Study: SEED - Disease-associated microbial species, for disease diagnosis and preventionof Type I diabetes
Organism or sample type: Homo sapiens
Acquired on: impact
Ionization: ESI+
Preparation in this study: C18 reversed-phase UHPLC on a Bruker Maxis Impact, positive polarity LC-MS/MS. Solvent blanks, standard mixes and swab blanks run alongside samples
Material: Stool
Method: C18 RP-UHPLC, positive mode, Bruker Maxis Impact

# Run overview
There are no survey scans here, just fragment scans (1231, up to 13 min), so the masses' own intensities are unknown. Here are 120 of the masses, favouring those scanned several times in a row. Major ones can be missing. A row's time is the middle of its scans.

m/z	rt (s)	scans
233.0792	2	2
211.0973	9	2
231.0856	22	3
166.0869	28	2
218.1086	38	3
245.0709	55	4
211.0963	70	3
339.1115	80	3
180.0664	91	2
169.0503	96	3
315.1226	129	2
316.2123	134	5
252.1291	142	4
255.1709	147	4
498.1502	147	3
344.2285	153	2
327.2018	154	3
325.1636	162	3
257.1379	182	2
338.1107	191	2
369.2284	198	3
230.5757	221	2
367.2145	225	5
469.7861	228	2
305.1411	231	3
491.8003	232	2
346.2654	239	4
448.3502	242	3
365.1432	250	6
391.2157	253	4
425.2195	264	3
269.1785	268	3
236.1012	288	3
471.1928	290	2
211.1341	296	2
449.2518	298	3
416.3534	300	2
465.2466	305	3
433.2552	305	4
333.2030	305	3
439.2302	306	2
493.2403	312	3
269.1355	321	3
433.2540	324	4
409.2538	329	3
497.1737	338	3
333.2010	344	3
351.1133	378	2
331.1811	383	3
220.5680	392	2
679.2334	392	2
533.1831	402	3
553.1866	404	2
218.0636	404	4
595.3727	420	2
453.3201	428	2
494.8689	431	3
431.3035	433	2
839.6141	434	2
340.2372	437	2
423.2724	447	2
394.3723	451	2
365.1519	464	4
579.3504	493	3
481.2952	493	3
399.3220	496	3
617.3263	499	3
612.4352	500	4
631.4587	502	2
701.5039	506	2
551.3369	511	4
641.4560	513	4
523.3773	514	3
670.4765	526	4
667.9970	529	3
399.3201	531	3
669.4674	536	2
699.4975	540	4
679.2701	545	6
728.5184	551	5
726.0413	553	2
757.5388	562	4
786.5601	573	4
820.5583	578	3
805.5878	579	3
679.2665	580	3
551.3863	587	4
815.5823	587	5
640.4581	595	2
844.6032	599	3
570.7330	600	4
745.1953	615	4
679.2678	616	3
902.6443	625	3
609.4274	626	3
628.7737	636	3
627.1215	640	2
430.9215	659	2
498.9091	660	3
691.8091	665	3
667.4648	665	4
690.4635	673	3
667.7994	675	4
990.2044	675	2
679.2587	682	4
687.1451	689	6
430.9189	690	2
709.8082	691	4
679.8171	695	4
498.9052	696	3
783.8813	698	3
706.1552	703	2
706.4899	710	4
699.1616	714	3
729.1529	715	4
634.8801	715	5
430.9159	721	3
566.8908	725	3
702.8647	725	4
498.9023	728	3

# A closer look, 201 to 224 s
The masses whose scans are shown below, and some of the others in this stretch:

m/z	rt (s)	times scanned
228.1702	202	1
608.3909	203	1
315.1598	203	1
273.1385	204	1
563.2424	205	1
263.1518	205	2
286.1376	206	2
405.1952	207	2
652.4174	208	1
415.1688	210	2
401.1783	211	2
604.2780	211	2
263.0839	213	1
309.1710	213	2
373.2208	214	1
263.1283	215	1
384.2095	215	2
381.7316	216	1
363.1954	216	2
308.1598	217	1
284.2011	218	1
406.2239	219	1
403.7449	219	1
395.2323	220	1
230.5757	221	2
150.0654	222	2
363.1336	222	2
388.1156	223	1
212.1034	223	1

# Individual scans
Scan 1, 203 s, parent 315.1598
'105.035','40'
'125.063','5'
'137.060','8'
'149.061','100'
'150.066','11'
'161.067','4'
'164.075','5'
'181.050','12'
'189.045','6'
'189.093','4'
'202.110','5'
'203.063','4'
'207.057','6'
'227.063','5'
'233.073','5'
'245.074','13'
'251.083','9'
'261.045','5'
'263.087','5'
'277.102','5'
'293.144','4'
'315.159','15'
Likely formula C19H22O4 ([M+H]+, ion C19H23O4+). A better scan would help confirm this.
Ranked candidates for C19H22O4 [M+H]+: 2-(4-butoxyphenoxy)ethyl benzoate, CCCCOc1ccc(OCCOC(=O)c2ccccc2)cc1 (10%) | 2-[2-(1-phenylethoxy)ethoxy]ethyl benzoate, CC(OCCOCCOC(=O)c1ccccc1)c1ccccc1 (5%) | 2-[1-(4-ethylphenoxy)ethoxy]ethyl benzoate, CCc1ccc(OC(C)OCCOC(=O)c2ccccc2)cc1 (3%) | other (82%)
Assigned peaks: 105.035: C7H5O+ | 137.060: C8H9O2+ | 149.061: C9H9O2+ | 181.050: C9H9O4+ | 315.159: precursor

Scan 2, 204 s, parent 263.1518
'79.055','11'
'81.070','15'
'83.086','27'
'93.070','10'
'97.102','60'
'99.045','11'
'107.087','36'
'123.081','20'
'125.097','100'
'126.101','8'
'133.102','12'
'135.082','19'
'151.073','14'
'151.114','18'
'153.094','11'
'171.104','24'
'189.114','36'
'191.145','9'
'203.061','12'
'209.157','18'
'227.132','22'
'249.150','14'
Likely the lipid MG 9:1;O2 (C12H22O6, [M+H]+).
Assigned peaks: 79.055: C6H7+ | 81.070: C6H9+ | 83.086: C6H11+ | 93.070: C7H9+ | 97.102: C7H13+ | 99.045: C5H7O2+ | 107.087: C8H11+ | 123.081: C8H11O+ | 125.097: C8H13O+ | 133.102: C10H13+ | 135.082: C9H11O+ | 151.114: C10H15O+ | 171.104: C9H15O3+ (loss of C3H8O3) | 189.114: C9H17O4+ (loss of C3H6O2)

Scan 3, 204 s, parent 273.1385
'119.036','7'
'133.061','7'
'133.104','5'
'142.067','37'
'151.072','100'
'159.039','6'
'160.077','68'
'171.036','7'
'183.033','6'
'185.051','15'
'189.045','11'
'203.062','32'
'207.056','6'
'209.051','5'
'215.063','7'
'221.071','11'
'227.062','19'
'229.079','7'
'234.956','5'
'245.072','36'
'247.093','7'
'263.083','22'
Likely calcium adduct ion: CaC12H25O4+.

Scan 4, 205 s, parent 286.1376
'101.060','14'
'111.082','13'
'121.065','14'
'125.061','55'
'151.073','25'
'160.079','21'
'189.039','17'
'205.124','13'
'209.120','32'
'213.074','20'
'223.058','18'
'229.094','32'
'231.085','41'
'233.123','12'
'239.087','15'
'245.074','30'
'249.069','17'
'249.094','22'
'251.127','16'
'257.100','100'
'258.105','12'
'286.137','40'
No annotation.

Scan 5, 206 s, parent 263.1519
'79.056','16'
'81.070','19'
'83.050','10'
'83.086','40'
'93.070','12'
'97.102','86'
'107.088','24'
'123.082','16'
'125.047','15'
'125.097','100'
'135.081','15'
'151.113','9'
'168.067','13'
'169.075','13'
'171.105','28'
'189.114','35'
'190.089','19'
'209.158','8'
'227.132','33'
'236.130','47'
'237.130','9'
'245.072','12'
Ion formula probably C12H23O6+. A better scan would help confirm this.
Assigned peaks: 79.056: C6H7+ | 81.070: C6H9+ | 83.050: C5H7O+ | 83.086: C6H11+ | 93.070: C7H9+ | 97.102: C7H13+ | 123.082: C8H11O+ | 125.097: C8H13O+ | 135.081: C9H11O+ | 151.113: C10H15O+ | 189.114: C9H17O4+ (loss of C3H6O2)

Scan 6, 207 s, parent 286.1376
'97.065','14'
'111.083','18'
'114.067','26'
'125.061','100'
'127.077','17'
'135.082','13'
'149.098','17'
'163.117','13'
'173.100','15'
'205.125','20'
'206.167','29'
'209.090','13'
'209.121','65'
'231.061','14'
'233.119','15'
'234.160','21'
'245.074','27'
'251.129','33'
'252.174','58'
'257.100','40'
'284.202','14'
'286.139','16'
Low-mass fragments fit 127.077 C7H11O2+.

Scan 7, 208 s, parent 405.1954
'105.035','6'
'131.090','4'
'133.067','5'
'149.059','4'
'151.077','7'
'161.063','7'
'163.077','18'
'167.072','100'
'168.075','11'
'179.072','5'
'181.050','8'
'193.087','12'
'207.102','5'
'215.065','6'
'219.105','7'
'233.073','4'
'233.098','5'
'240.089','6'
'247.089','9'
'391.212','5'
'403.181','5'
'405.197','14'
Ion formula probably C22H29O7+. Another ion of the same compound would help confirm this. Much of the strong signal is not assigned to this ion.

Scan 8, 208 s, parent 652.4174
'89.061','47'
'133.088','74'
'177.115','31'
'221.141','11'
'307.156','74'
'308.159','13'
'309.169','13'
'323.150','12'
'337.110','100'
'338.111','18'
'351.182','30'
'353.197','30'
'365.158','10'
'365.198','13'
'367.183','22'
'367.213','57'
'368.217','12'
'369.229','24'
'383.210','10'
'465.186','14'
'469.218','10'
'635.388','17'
Ion formula probably C28H62NO15+. A better scan would help confirm this.
Assigned peaks: 89.061: C4H9O2+ | 133.088: C6H13O3+ | 307.156: C17H23O5+ | 309.169: C17H25O5+ | 323.150: C17H23O6+ | 351.182: C19H27O6+ | 353.197: C19H29O6+ | 635.388: C28H59O15+ (loss of NH3)

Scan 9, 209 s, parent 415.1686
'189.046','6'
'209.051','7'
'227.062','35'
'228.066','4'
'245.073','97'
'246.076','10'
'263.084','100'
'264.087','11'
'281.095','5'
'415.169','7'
Ranked ion formulas (unconfirmed): C22H27N2O4S+, score 0.42.

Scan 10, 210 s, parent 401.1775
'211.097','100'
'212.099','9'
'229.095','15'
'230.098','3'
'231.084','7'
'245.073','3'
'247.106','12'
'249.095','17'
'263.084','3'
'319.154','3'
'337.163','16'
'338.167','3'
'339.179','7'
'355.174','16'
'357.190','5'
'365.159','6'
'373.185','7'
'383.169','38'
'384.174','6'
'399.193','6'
Losses from the precursor: H2O to 383.169, CH2O2 to 355.174, CH2O2 + H2O to 337.163. Ranked ion formulas (unconfirmed): C14H29N2O11+, score 0.60. If right, neutral C14H28N2O11, [M+H]+. Under C14H29N2O11+: fragment formulas: 383.169 C14H27N2O10+, 373.185 C13H29N2O10+, 365.159 C14H25N2O9+, 357.190 C13H29N2O9+, 355.174 C13H27N2O9+, 339.179 C13H27N2O8+, 337.163 C13H25N2O8+, 249.095 C10H17O7+, 231.084 C5H15N2O8+, 229.095 C7H17O8+, 211.097 C11H15O4+.

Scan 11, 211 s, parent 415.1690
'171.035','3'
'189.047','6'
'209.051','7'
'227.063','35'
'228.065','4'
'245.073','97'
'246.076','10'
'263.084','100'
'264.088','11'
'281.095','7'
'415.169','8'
Ranked ion formulas (unconfirmed): C22H27N2O4S+, score 0.47.

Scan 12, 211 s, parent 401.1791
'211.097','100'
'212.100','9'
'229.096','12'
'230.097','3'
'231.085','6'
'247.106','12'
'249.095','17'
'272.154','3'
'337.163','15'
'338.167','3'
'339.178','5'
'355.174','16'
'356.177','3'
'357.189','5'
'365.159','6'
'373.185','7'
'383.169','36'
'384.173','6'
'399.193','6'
Ion formula probably C17H30NaO9+. A better scan would help confirm this.
Assigned peaks: 337.163: C16H26NaO6+ (loss of CH2O2 + H2O) | 339.178: C16H28NaO6+ (loss of CH2O3) | 355.174: C16H28NaO7+ (loss of CH2O2) | 357.189: C16H30NaO7+ (loss of CO2) | 373.185: C16H30NaO8+ (loss of CO) | 383.169: C17H28NaO8+ (loss of H2O)

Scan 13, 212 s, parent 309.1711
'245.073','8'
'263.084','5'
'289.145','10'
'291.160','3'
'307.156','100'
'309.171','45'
Ranked ion formulas (unconfirmed): C17H25O5+, score 0.74; C18H21N4O+, score 0.18. If right, neutral C17H24O5, [M+H]+.

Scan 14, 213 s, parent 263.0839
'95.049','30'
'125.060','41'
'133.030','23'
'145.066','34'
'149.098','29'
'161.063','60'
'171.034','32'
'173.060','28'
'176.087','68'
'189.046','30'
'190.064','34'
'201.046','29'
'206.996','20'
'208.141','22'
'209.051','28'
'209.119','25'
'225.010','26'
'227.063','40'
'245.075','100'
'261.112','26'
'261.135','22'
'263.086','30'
Losses from the precursor: H2O to 245.075, 2 H2O to 227.063, 3 H2O to 209.051.

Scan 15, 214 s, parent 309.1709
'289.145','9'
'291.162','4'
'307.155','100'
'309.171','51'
Ion formula probably C15H26NaO5+. A better scan would help confirm this. Much of the strong signal is not assigned to this ion.

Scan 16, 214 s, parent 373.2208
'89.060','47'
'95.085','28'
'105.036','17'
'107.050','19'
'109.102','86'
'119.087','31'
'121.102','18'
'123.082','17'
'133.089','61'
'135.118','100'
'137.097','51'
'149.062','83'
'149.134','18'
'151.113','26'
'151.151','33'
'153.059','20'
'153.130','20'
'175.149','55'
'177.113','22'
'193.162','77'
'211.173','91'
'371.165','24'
Ion formula C19H33O7+; adduct and structure open. A better scan would help confirm this.

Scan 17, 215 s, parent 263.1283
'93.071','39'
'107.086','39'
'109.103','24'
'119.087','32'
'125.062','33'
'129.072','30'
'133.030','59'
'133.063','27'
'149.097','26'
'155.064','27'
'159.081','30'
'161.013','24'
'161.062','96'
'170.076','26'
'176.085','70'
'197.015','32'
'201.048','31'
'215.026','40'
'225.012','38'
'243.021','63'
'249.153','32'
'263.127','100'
Ion formula probably C15H19O4+. Much of the strong signal is not assigned to this ion.

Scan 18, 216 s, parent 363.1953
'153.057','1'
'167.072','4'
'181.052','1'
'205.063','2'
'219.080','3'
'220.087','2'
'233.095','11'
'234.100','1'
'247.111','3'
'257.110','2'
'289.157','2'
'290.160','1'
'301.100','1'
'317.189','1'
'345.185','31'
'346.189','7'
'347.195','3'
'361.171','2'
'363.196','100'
Ion formula probably C19H27N2O5+.
Assigned peaks: 167.072: C9H11O3+ | 205.063: C10H9N2O3+ | 219.080: C16H11O+ | 233.095: C17H13O+ | 289.157: C16H21N2O3+ (loss of C3H6O2) | 317.189: C18H25N2O3+ (loss of CH2O2) | 345.185: C19H25N2O4+ (loss of H2O) | 363.196: precursor

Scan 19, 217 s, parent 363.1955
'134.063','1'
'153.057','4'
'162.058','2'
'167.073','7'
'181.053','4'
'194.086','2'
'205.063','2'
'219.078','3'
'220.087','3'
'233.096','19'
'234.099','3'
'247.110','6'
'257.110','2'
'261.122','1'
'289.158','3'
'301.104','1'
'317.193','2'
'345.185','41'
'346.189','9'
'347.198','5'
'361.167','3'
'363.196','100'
Losses from the precursor: H2O to 345.185. Ranked ion formulas (unconfirmed): C16H31N2O5S+, score 0.42.

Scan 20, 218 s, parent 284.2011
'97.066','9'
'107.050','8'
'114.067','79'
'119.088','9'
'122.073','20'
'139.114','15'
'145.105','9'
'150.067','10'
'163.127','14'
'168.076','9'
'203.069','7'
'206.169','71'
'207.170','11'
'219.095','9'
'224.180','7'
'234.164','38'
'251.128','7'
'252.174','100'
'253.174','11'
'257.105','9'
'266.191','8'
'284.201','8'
Losses from the precursor: CH4O to 252.174.

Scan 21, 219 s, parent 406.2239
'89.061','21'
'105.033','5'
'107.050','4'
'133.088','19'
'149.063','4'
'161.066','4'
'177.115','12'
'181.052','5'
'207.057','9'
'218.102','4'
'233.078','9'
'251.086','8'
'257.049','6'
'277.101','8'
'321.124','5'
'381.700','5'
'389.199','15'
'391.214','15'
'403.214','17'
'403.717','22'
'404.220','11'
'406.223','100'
Ion formula probably C22H32NO6+. Another ion of the same compound would help confirm this.

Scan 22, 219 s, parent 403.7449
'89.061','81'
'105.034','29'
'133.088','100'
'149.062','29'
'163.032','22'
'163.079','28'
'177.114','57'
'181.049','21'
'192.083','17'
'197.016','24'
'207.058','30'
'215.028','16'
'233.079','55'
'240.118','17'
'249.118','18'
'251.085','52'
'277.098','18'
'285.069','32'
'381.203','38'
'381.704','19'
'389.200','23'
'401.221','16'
Low-mass fragments fit 89.061 C4H9O2+. Possible markers: 89.061 (polyethylene glycol unit).

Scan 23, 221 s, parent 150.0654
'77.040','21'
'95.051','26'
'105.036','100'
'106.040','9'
Ion formula probably C7H8N3O+. A better scan would help confirm this. Much of the strong signal is not assigned to this ion.

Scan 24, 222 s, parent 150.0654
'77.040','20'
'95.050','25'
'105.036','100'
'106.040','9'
Ion formula probably C7H8N3O+. A better scan would help confirm this. Much of the strong signal is not assigned to this ion.

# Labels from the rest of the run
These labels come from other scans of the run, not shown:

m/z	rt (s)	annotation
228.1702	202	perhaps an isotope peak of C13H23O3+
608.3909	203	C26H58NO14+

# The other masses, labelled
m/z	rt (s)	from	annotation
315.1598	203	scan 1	probably C19H22O4 [M+H]+
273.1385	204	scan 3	probably a calcium adduct ion
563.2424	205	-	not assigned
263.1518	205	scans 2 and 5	likely MG 9:1;O2, C12H22O6 [M+H]+
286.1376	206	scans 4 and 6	not assigned
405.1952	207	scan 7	tentatively C22H29O7+ (the spectrum may be mixed)
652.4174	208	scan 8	tentatively C28H62NO15+
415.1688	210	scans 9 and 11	not assigned
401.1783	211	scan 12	tentatively C17H30NaO9+
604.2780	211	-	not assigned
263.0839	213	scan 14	not assigned
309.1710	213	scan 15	tentatively C15H26NaO5+ (the spectrum may be mixed)
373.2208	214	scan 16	probably C19H33O7+
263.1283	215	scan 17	tentatively C15H19O4+ (the spectrum may be mixed)
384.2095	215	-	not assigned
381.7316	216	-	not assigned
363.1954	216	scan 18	tentatively C19H27N2O5+
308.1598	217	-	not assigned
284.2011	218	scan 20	not assigned
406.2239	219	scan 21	tentatively C22H32NO6+
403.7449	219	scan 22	not assigned
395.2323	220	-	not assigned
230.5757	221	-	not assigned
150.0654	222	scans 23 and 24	tentatively C7H8N3O+ (the spectrum may be mixed)
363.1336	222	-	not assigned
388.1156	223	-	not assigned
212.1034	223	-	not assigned